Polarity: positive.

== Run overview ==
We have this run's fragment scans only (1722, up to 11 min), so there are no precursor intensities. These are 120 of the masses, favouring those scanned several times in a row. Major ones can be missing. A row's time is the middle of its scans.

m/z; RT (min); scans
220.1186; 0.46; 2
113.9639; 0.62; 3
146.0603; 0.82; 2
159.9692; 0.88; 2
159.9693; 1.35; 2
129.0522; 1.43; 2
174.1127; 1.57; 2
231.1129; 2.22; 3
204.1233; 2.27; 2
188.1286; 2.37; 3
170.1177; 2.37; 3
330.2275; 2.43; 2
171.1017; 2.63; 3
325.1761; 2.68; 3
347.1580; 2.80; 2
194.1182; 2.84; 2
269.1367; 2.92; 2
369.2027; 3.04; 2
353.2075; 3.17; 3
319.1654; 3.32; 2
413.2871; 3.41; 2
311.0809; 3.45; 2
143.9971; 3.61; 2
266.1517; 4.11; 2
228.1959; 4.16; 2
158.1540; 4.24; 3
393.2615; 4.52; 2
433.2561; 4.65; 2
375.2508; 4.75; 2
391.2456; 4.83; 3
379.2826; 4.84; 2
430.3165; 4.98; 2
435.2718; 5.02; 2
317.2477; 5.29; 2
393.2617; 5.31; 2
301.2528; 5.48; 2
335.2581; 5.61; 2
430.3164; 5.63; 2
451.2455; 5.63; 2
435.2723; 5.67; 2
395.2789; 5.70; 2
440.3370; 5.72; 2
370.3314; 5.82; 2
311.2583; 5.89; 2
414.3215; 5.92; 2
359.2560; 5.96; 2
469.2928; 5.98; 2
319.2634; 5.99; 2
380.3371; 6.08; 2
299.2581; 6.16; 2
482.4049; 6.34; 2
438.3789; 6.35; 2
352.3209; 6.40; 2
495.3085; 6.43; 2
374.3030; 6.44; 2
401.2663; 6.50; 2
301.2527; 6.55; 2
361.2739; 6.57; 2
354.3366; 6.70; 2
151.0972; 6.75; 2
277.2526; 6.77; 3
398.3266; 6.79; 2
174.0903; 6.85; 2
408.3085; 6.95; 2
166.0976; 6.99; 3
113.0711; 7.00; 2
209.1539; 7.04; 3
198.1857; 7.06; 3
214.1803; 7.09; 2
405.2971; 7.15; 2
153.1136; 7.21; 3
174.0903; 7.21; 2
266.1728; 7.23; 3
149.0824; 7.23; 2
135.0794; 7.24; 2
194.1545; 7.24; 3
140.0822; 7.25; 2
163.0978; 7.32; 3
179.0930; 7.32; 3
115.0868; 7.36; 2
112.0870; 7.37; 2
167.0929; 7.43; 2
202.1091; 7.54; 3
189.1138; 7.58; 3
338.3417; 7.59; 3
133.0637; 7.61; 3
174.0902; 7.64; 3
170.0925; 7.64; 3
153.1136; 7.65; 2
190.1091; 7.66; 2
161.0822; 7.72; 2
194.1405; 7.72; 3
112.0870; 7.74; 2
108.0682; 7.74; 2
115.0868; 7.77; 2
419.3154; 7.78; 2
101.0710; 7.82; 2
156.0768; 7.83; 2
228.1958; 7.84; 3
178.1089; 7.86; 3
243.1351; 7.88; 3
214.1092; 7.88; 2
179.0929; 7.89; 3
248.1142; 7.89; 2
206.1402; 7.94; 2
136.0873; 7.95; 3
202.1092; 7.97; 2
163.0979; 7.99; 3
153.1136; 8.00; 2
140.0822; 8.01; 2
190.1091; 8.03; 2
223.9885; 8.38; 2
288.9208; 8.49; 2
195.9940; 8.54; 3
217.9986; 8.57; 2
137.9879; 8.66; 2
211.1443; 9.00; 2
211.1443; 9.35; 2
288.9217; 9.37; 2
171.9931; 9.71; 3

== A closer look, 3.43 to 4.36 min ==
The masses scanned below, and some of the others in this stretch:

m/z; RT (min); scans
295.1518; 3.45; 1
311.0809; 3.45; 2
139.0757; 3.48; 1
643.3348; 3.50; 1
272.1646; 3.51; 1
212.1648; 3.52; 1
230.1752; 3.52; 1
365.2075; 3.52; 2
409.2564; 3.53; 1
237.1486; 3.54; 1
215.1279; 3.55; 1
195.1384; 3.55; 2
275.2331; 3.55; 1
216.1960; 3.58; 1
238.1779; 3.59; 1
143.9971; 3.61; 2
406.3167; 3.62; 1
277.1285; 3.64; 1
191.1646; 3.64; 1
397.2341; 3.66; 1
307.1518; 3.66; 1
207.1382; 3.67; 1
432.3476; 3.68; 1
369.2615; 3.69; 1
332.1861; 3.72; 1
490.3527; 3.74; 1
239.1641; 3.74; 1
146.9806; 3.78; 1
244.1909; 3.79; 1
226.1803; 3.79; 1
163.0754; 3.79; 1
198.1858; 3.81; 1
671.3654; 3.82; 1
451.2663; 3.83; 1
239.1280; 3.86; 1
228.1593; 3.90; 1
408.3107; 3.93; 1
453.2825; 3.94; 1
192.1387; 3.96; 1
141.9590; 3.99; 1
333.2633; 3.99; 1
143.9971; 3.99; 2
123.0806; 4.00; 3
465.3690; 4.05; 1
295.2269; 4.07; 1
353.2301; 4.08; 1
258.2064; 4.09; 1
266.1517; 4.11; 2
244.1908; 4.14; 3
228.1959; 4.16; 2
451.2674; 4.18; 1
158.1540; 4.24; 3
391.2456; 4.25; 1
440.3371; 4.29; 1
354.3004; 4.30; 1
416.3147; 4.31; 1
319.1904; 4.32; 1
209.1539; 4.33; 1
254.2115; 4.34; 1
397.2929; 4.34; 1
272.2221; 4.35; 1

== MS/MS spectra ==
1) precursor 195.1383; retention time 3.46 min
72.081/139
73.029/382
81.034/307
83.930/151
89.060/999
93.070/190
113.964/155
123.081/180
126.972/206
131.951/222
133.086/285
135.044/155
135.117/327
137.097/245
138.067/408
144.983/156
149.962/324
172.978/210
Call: C12H19O2+; most likely C12H18O2 as [M+H]+. No structure assigned.
Annotated peaks: 137.097 C9H13O+ (C3H6O lost); 135.117 C10H15+ (C2H4O2 lost); 123.081 C8H11O+ (C4H8O lost); 93.070 C7H9+; 81.034 C5H5O+; 73.029 C3H5O2+

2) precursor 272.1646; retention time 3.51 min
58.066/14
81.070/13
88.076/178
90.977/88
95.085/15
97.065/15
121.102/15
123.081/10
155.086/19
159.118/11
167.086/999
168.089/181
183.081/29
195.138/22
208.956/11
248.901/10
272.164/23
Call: C17H21NO2, seen as [M+H]+; assigned to Diphenhydramine-N-oxide, C[N+](C)([O-])CCOC(c1ccccc1)c1ccccc1. Class: Benzene and substituted derivatives.
Annotated peaks: 272.164 precursor; 167.086 C13H11+ from *C(c1ccccc1)c1ccccc1; 88.076 C4H10NO+ from *CC[N+](C)(C)[O-]
Ranked candidates for C17H21NO2 [M+H]+: 0.92 Diphenhydramine-N-oxide, C[N+](C)([O-])CCOC(c1ccccc1)c1ccccc1; 0.08 none of these

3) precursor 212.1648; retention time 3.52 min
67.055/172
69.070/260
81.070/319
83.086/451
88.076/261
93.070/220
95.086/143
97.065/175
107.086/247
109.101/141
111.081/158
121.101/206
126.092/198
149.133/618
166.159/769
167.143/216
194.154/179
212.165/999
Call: Level 3: related to the [M+H-H2O]+ ion of Dodecanedioic acid, O=C(O)CCCCCCCCCCC(=O)O, with +HN -O (-0.9840 Da). (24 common, 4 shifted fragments) That gives C12H22NO2+. Treat the relationship as a lead only.
Annotated peaks: 212.165 precursor; 167.143 C11H19O+ (CH3NO lost); 166.159 C11H20N+ (CH2O2 lost); 149.133 C11H17+ (CH5NO2 lost); 121.101 C9H13+ (C3H9NO2 lost); 111.081 C7H11O+; 109.101 C8H13+; 107.086 C8H11+; 97.065 C6H9O+; 95.086 C7H11+; 93.070 C7H9+; 88.076 C4H10NO+; 83.086 C6H11+; 81.070 C6H9+; 69.070 C5H9+; 67.055 C5H7+

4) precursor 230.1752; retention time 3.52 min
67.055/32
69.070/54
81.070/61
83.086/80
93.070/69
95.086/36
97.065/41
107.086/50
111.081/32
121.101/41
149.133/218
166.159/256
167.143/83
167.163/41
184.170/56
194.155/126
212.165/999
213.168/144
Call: C12H24NO3+; most likely C12H23NO3 as [M+H]+. No structure assigned. Class: Fatty Acyls.
Annotated peaks: 212.165 C12H22NO2+ (H2O lost); 194.155 C12H20NO+ (2 H2O lost); 184.170 C11H22NO+ (CH2O2 lost); 167.143 C11H19O+ (CH5NO2 lost); 166.159 C11H20N+ (CH2O2 + H2O lost); 149.133 C11H17+; 121.101 C9H13+; 107.086 C8H11+; 97.065 C6H9O+; 93.070 C7H9+; 83.086 C6H11+; 81.070 C6H9+; 69.070 C5H9+
Ranked candidates for C12H23NO3 [M+H]+: 0.21 12-amino-12-oxododecanoic acid, NC(=O)CCCCCCCCCCC(=O)O (in silico); 0.79 none of these

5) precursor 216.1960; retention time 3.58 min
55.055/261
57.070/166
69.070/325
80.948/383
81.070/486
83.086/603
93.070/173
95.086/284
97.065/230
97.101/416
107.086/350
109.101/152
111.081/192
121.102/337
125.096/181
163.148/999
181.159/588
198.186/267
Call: Ion formula C12H26NO2+; adduct and structure open. Class: Fatty Acyls.
Annotated peaks: 198.186 C12H24NO+ (H2O lost); 181.159 C12H21O+ (H2O + NH3 lost); 163.148 C12H19+ (2 H2O + NH3 lost); 121.102 C9H13+; 111.081 C7H11O+; 109.101 C8H13+; 107.086 C8H11+; 97.101 C7H13+; 97.065 C6H9O+; 95.086 C7H11+; 93.070 C7H9+; 83.086 C6H11+; 81.070 C6H9+; 69.070 C5H9+; 57.070 C4H9+; 55.055 C4H7+

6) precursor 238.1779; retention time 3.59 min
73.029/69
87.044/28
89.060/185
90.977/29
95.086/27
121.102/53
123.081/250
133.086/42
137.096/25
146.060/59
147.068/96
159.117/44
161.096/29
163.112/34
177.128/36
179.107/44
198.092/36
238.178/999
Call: Ion formula C12H25NNaO2+; adduct and structure open. Another ion of the same compound would help confirm this.
Annotated peaks: 238.178 precursor; 137.096 C9H13O+; 123.081 C8H11O+; 121.102 C9H13+; 95.086 C7H11+; 87.044 C4H7O2+; 73.029 C3H5O2+

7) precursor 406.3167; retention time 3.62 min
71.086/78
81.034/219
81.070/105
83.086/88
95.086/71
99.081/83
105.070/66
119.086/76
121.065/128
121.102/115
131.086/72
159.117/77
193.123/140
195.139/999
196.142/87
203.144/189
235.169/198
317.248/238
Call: C21H44NO6+; most likely C21H40O6 as [M+NH4]+. No structure assigned.
Annotated peaks: 317.248 C21H33O2+; 203.144 C14H19O+; 195.139 C12H19O2+; 193.123 C12H17O2+; 159.117 C12H15+; 131.086 C10H11+; 121.102 C9H13+; 121.065 C8H9O+; 119.086 C9H11+; 105.070 C8H9+; 99.081 C6H11O+; 95.086 C7H11+; 83.086 C6H11+; 81.070 C6H9+; 81.034 C5H5O+; 71.086 C5H11+

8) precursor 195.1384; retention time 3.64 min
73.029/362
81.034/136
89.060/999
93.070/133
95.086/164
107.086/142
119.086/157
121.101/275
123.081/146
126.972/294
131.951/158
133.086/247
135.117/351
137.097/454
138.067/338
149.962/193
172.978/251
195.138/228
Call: C12H19O2+; most likely C12H18O2 as [M+H]+. No structure assigned.
Annotated peaks: 195.138 precursor; 137.097 C9H13O+ (C3H6O lost); 135.117 C10H15+ (C2H4O2 lost); 123.081 C8H11O+ (C4H8O lost); 121.101 C9H13+ (C3H6O2 lost); 119.086 C9H11+ (C3H8O2 lost); 107.086 C8H11+ (C4H8O2 lost); 95.086 C7H11+; 93.070 C7H9+; 81.034 C5H5O+; 73.029 C3H5O2+

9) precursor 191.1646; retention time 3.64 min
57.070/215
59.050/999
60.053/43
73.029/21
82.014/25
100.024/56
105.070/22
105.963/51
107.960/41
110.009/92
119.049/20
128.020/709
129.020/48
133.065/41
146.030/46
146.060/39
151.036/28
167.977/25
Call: C10H23O3+; most likely C10H22O3 as [M+H]+. No structure assigned. Class: Organooxygen compounds.
Annotated peaks: 59.050 C3H7O+; 57.070 C4H9+
Ranked candidates for C10H22O3 [M+H]+: 0.27 1-(1-butoxypropan-2-yloxy)propan-2-ol, CCCCOCC(C)OCC(C)O; 0.05 2-(2-butoxypropoxy)propan-1-ol, CCCCOC(C)COC(C)CO; 0.03 3-(3-butoxypropoxy)propan-1-ol, CCCCOCCCOCCCO (in silico); 0.03 1-(2-butoxypropoxy)propan-2-ol, CCCCOC(C)COCC(C)O; 0.62 none of these

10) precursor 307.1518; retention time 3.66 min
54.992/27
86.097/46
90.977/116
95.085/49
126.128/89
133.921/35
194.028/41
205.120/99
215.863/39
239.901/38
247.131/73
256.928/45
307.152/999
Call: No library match. No confident formula. Neutral losses: C2H4O2 to 247.131. Small ions: 126.128 C8H16N+, 95.085 C7H11+, 86.097 C5H12N+.

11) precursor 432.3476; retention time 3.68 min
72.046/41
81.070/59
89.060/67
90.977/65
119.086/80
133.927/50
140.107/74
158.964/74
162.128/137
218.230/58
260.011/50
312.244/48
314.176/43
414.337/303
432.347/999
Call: Ion formula C27H46NO3+; adduct and structure open.
Annotated peaks: 432.347 precursor; 414.337 C27H44NO2+ (H2O lost); 312.244 C22H32O+•; 162.128 C11H16N+; 140.107 C8H14NO+; 119.086 C9H11+; 81.070 C6H9+

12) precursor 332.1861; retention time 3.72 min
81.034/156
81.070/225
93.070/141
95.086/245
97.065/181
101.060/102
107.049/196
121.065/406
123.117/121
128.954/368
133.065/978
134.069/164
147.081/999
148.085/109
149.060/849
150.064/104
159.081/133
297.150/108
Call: C19H26NO4+; most likely C19H22O4 as [M+NH4]+. No structure assigned. Class: Diarylheptanoids.
Annotated peaks: 297.150 C19H21O3+ (H2O + NH3 lost); 159.081 C11H11O+; 149.060 C9H9O2+; 147.081 C10H11O+; 133.065 C9H9O+; 123.117 C9H15+; 121.065 C8H9O+; 107.049 C7H7O+; 101.060 C5H9O2+; 97.065 C6H9O+; 95.086 C7H11+; 93.070 C7H9+; 81.070 C6H9+; 81.034 C5H5O+

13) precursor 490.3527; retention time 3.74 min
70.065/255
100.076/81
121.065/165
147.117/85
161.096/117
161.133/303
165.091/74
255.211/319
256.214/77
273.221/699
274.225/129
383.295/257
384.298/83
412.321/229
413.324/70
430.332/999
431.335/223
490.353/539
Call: Ion formula C29H48NO5+; adduct and structure open. Class: Steroids and steroid derivatives.
Annotated peaks: 490.353 precursor; 430.332 C27H44NO3+ (C2H4O2 lost); 412.321 C27H42NO2+ (C2H6O3 lost); 383.295 C26H39O2+; 273.221 C19H29O+; 255.211 C19H27+; 165.091 C10H13O2+; 161.133 C12H17+; 161.096 C11H13O+; 147.117 C11H15+; 121.065 C8H9O+; 100.076 C5H10NO+; 70.065 C4H8N+

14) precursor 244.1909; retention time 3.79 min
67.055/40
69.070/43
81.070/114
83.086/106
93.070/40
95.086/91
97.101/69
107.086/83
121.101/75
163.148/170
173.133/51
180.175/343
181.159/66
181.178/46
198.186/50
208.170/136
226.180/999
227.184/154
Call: C13H26NO3+; most likely C13H25NO3 as [M+H]+. No structure assigned. Class: Fatty Acyls.
Annotated peaks: 226.180 C13H24NO2+ (H2O lost); 208.170 C13H22NO+ (2 H2O lost); 198.186 C12H24NO+ (CH2O2 lost); 181.159 C12H21O+ (CH5NO2 lost); 180.175 C12H22N+ (CH2O2 + H2O lost); 173.133 C13H17+; 163.148 C12H19+; 121.101 C9H13+; 107.086 C8H11+; 97.101 C7H13+; 95.086 C7H11+; 93.070 C7H9+; 83.086 C6H11+; 81.070 C6H9+; 69.070 C5H9+
Ranked candidates for C13H25NO3 [M+H]+: 0.21 13-amino-13-oxotridecanoic acid, NC(=O)CCCCCCCCCCCC(=O)O (in silico); 0.79 none of these

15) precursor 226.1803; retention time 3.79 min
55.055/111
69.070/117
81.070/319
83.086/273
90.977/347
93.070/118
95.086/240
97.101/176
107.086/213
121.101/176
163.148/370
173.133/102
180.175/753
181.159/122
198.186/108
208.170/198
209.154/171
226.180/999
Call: Ion formula C13H24NO2+; adduct and structure open.
Annotated peaks: 226.180 precursor; 209.154 C13H21O2+ (NH3 lost); 208.170 C13H22NO+ (H2O lost); 198.186 C12H24NO+ (CO lost); 181.159 C12H21O+ (CH3NO lost); 180.175 C12H22N+ (CH2O2 lost); 173.133 C13H17+ (2 H2O + NH3 lost); 163.148 C12H19+ (CH5NO2 lost); 121.101 C9H13+; 107.086 C8H11+; 97.101 C7H13+; 95.086 C7H11+; 93.070 C7H9+; 83.086 C6H11+; 81.070 C6H9+; 69.070 C5H9+; 55.055 C4H7+
Ranked candidates: 0.09 13-amino-13-oxotridecanoic acid, NC(=O)CCCCCCCCCCCC(=O)O as [M+H-H2O]+ (in silico); 0.03 azacyclotetradecane-2,14-dione, O=C1CCCCCCCCCCCC(=O)N1 as [M+H]+; 0.03 12-(methylamino)-12-oxododecanoic acid, CNC(=O)CCCCCCCCCCC(=O)O as [M+H-H2O]+; 0.85 none of these

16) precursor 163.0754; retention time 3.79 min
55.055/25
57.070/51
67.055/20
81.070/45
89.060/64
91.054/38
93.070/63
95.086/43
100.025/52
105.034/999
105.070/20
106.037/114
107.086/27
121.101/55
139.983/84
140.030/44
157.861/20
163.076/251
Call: Ion formula C10H11O2+; adduct and structure open. Possibly formed in the source.
Annotated peaks: 163.076 precursor; 105.034 C7H5O+ (C3H6O lost); 93.070 C7H9+ (C3H2O2 lost); 81.070 C6H9+ (C4H2O2 lost)

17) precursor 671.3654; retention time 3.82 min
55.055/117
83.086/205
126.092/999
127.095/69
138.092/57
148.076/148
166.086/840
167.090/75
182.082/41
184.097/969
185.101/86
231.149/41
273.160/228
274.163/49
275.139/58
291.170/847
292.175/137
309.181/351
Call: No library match. Candidate ion formulas, none certain: C35H51N4O9+ 0.10. Small ions: 138.092 C8H12NO+, 126.092 C7H12NO+, 83.086 C6H11+, 55.055 C4H7+.

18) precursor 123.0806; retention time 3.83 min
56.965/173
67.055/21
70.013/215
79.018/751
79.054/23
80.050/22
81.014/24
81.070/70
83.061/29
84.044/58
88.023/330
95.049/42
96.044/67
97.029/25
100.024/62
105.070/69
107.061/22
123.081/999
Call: C8H11O+; most likely C8H10O as [M+H]+. No structure assigned.
Annotated peaks: 123.081 precursor; 105.070 C8H9+ (H2O lost); 95.049 C6H7O+ (C2H4 lost); 81.070 C6H9+ (C2H2O lost); 79.018 C5H3O+ (C3H8 lost)

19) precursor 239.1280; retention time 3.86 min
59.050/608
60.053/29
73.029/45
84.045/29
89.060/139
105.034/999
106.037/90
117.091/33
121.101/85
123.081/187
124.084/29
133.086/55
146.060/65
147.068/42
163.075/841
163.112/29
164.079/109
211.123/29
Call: C13H19O4+; most likely C13H18O4 as [M+H]+. No structure assigned.
Annotated peaks: 163.075 C10H11O2+ (C3H8O2 lost); 133.086 C6H13O3+; 123.081 C8H11O+; 121.101 C9H13+; 105.034 C7H5O+; 89.060 C4H9O2+; 73.029 C3H5O2+; 59.050 C3H7O+
Ranked candidates for C13H18O4 [M+H]+: 0.14 2-[2-(2-methoxyethoxy)ethoxy]-1-phenylethanone, COCCOCCOCC(=O)c1ccccc1; 0.09 1-(2-hydroxypropoxy)propan-2-yl benzoate, CC(O)COCC(C)OC(=O)c1ccccc1; 0.77 none of these

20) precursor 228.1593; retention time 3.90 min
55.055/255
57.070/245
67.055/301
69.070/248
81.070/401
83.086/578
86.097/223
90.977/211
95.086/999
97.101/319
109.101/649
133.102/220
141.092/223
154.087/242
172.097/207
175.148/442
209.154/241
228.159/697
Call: Ion formula C12H22NO3+; adduct and structure open.
Annotated peaks: 228.159 precursor; 172.097 C8H14NO3+ (C4H8 lost); 154.087 C8H12NO2+ (C4H10O lost); 141.092 C8H13O2+ (C4H9NO lost); 133.102 C10H13+; 109.101 C8H13+; 97.101 C7H13+; 95.086 C7H11+; 86.097 C5H12N+; 83.086 C6H11+; 81.070 C6H9+; 69.070 C5H9+; 67.055 C5H7+; 57.070 C4H9+; 55.055 C4H7+

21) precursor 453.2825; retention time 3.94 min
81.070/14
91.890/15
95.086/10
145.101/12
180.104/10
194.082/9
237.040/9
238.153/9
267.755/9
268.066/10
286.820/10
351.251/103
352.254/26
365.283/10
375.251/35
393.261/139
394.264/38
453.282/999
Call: C23H42NaO7+; most likely C23H42O7 as [M+Na]+. No structure assigned.
Annotated peaks: 453.282 precursor; 393.261 C21H38NaO5+ (C2H4O2 lost); 375.251 C21H36NaO4+ (C2H6O3 lost); 351.251 C19H36NaO4+; 145.101 C11H13+; 95.086 C7H11+; 81.070 C6H9+

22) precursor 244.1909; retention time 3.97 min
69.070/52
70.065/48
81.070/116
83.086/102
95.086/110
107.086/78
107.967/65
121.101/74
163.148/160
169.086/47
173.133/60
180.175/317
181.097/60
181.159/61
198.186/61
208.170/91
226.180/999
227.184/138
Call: C13H26NO3+; most likely C13H25NO3 as [M+H]+. No structure assigned. Class: Fatty Acyls.
Annotated peaks: 226.180 C13H24NO2+ (H2O lost); 208.170 C13H22NO+ (2 H2O lost); 198.186 C12H24NO+ (CH2O2 lost); 181.159 C12H21O+ (CH5NO2 lost); 180.175 C12H22N+ (CH2O2 + H2O lost); 173.133 C13H17+; 163.148 C12H19+; 121.101 C9H13+; 107.086 C8H11+; 95.086 C7H11+; 83.086 C6H11+; 81.070 C6H9+; 70.065 C4H8N+; 69.070 C5H9+
Ranked candidates for C13H25NO3 [M+H]+: 0.21 13-amino-13-oxotridecanoic acid, NC(=O)CCCCCCCCCCCC(=O)O (in silico); 0.79 none of these

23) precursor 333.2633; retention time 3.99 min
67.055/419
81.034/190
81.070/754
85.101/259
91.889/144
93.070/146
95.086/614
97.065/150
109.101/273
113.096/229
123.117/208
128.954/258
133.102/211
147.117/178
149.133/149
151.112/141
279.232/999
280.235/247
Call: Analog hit: FA 18:1;O2 | [M+H]+ | delta +18.0106 | +H2O. (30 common, 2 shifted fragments) That gives C18H37O5+. The scaffold is a hypothesis.
Annotated peaks: 279.232 C18H31O2+ (3 H2O lost); 151.112 C10H15O+; 149.133 C11H17+; 147.117 C11H15+; 133.102 C10H13+; 123.117 C9H15+; 113.096 C7H13O+; 109.101 C8H13+; 97.065 C6H9O+; 95.086 C7H11+; 93.070 C7H9+; 85.101 C6H13+; 81.070 C6H9+; 67.055 C5H7+

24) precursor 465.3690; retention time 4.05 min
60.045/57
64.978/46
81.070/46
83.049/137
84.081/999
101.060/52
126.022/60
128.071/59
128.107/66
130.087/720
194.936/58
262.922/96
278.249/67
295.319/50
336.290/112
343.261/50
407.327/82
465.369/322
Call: C27H49N2O4+; most likely C27H48N2O4 as [M+H]+. No structure assigned. Class: Carboxylic acids and derivatives.
Annotated peaks: 465.369 precursor; 407.327 C24H43N2O3+ (C3H6O lost); 336.290 C21H38NO2+; 278.249 C18H32NO+; 130.087 C6H12NO2+; 128.107 C7H14NO+; 128.071 C6H10NO2+; 101.060 C5H9O2+; 84.081 C5H10N+; 83.049 C5H7O+; 81.070 C6H9+; 60.045 C2H6NO+

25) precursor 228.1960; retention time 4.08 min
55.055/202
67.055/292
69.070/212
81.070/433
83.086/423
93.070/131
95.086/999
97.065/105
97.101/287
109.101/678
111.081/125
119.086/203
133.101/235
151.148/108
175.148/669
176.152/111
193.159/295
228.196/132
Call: Ion formula C13H26NO2+; adduct and structure open. Class: Fatty Acyls.
Annotated peaks: 228.196 precursor; 193.159 C13H21O+ (H2O + NH3 lost); 175.148 C13H19+ (2 H2O + NH3 lost); 151.148 C11H19+ (C2H7NO2 lost); 133.101 C10H13+; 119.086 C9H11+; 111.081 C7H11O+; 109.101 C8H13+; 97.101 C7H13+; 97.065 C6H9O+; 95.086 C7H11+; 93.070 C7H9+; 83.086 C6H11+; 81.070 C6H9+; 69.070 C5H9+; 67.055 C5H7+; 55.055 C4H7+

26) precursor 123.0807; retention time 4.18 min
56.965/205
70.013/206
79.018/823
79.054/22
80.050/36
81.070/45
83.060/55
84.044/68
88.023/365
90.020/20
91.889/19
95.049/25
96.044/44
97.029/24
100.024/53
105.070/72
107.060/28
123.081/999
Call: C8H11O+; most likely C8H10O as [M+H]+. No structure assigned.
Annotated peaks: 123.081 precursor; 105.070 C8H9+ (H2O lost); 81.070 C6H9+ (C2H2O lost); 79.018 C5H3O+ (C3H8 lost)

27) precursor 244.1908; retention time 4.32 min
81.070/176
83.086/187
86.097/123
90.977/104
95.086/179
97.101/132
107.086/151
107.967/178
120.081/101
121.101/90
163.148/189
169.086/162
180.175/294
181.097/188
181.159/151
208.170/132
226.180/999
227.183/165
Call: C13H26NO3+; most likely C13H25NO3 as [M+H]+. No structure assigned. Class: Fatty Acyls.
Annotated peaks: 226.180 C13H24NO2+ (H2O lost); 208.170 C13H22NO+ (2 H2O lost); 181.159 C12H21O+ (CH5NO2 lost); 180.175 C12H22N+ (CH2O2 + H2O lost); 163.148 C12H19+; 121.101 C9H13+; 120.081 C8H10N+; 107.086 C8H11+; 97.101 C7H13+; 95.086 C7H11+; 86.097 C5H12N+; 83.086 C6H11+; 81.070 C6H9+
Ranked candidates for C13H25NO3 [M+H]+: 0.21 13-amino-13-oxotridecanoic acid, NC(=O)CCCCCCCCCCCC(=O)O (in silico); 0.79 none of these

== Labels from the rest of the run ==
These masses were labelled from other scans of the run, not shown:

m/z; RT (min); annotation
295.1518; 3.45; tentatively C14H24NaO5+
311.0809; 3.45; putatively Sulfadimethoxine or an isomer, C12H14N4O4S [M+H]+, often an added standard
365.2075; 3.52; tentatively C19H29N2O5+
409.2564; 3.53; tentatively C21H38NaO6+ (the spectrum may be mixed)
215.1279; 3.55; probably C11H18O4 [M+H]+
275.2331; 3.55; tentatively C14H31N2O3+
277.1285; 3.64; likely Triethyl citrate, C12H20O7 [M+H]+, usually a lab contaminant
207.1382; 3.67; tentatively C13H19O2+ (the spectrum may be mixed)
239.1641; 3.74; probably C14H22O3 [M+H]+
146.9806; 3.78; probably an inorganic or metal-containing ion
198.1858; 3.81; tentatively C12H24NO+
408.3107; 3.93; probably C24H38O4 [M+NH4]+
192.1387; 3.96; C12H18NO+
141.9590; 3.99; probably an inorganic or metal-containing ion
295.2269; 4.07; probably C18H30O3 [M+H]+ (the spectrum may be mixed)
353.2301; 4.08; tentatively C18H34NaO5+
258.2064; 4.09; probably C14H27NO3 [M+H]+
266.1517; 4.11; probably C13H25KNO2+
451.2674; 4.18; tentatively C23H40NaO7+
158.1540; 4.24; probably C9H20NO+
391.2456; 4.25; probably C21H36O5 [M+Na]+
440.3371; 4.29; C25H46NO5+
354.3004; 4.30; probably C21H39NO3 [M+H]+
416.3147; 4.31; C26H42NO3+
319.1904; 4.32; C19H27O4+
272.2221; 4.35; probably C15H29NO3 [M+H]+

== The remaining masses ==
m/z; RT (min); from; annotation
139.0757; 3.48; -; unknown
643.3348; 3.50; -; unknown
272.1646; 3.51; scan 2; Diphenhydramine-N-oxide, C17H21NO2 [M+H]+
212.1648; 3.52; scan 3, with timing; probably [M+H-H2O]+ of the molecule that gives 230.1752 (C12H23NO3)
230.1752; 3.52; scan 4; probably C12H23NO3 [M+H]+
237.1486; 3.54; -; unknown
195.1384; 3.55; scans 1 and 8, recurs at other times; probably C12H18O2 [M+H]+ (perhaps background, or a peak's tail)
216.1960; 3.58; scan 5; C12H26NO2+
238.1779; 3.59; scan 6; probably C12H25NNaO2+
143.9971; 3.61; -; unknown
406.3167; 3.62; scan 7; probably C21H40O6 [M+NH4]+
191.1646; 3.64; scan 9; probably C10H22O3 [M+H]+
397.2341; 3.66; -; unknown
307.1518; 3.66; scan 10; unknown
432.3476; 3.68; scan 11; C27H46NO3+
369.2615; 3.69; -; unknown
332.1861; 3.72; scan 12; probably C19H22O4 [M+NH4]+
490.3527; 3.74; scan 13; C29H48NO5+
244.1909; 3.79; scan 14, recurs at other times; probably C13H25NO3 [M+H]+ (perhaps background, or a peak's tail)
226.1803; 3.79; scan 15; C13H24NO2+
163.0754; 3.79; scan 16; C10H11O2+
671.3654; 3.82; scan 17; unknown
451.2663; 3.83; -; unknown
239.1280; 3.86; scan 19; probably C13H18O4 [M+H]+
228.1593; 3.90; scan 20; C12H22NO3+
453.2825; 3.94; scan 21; probably C23H42O7 [M+Na]+
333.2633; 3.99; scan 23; C18H37O5+
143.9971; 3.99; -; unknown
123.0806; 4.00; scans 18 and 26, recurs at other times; probably C8H10O [M+H]+ (perhaps background, or a peak's tail)
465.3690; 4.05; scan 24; probably C27H48N2O4 [M+H]+
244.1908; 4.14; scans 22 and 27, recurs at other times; probably C13H25NO3 [M+H]+ (perhaps background, or a peak's tail)
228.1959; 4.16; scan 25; C13H26NO2+
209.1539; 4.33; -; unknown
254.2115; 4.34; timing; probably [M+H-H2O]+ of the molecule that gives 272.2221 (C15H29NO3)
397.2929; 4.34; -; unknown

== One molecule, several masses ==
- At 3.52 min, 2 masses probably come from one molecule, C12H23NO3: 230.1752 [M+H]+ and 212.1648 [M+H-H2O]+.
- At 4.35 min, 2 masses probably come from one molecule, C15H29NO3: 272.2221 [M+H]+ and 254.2115 [M+H-H2O]+.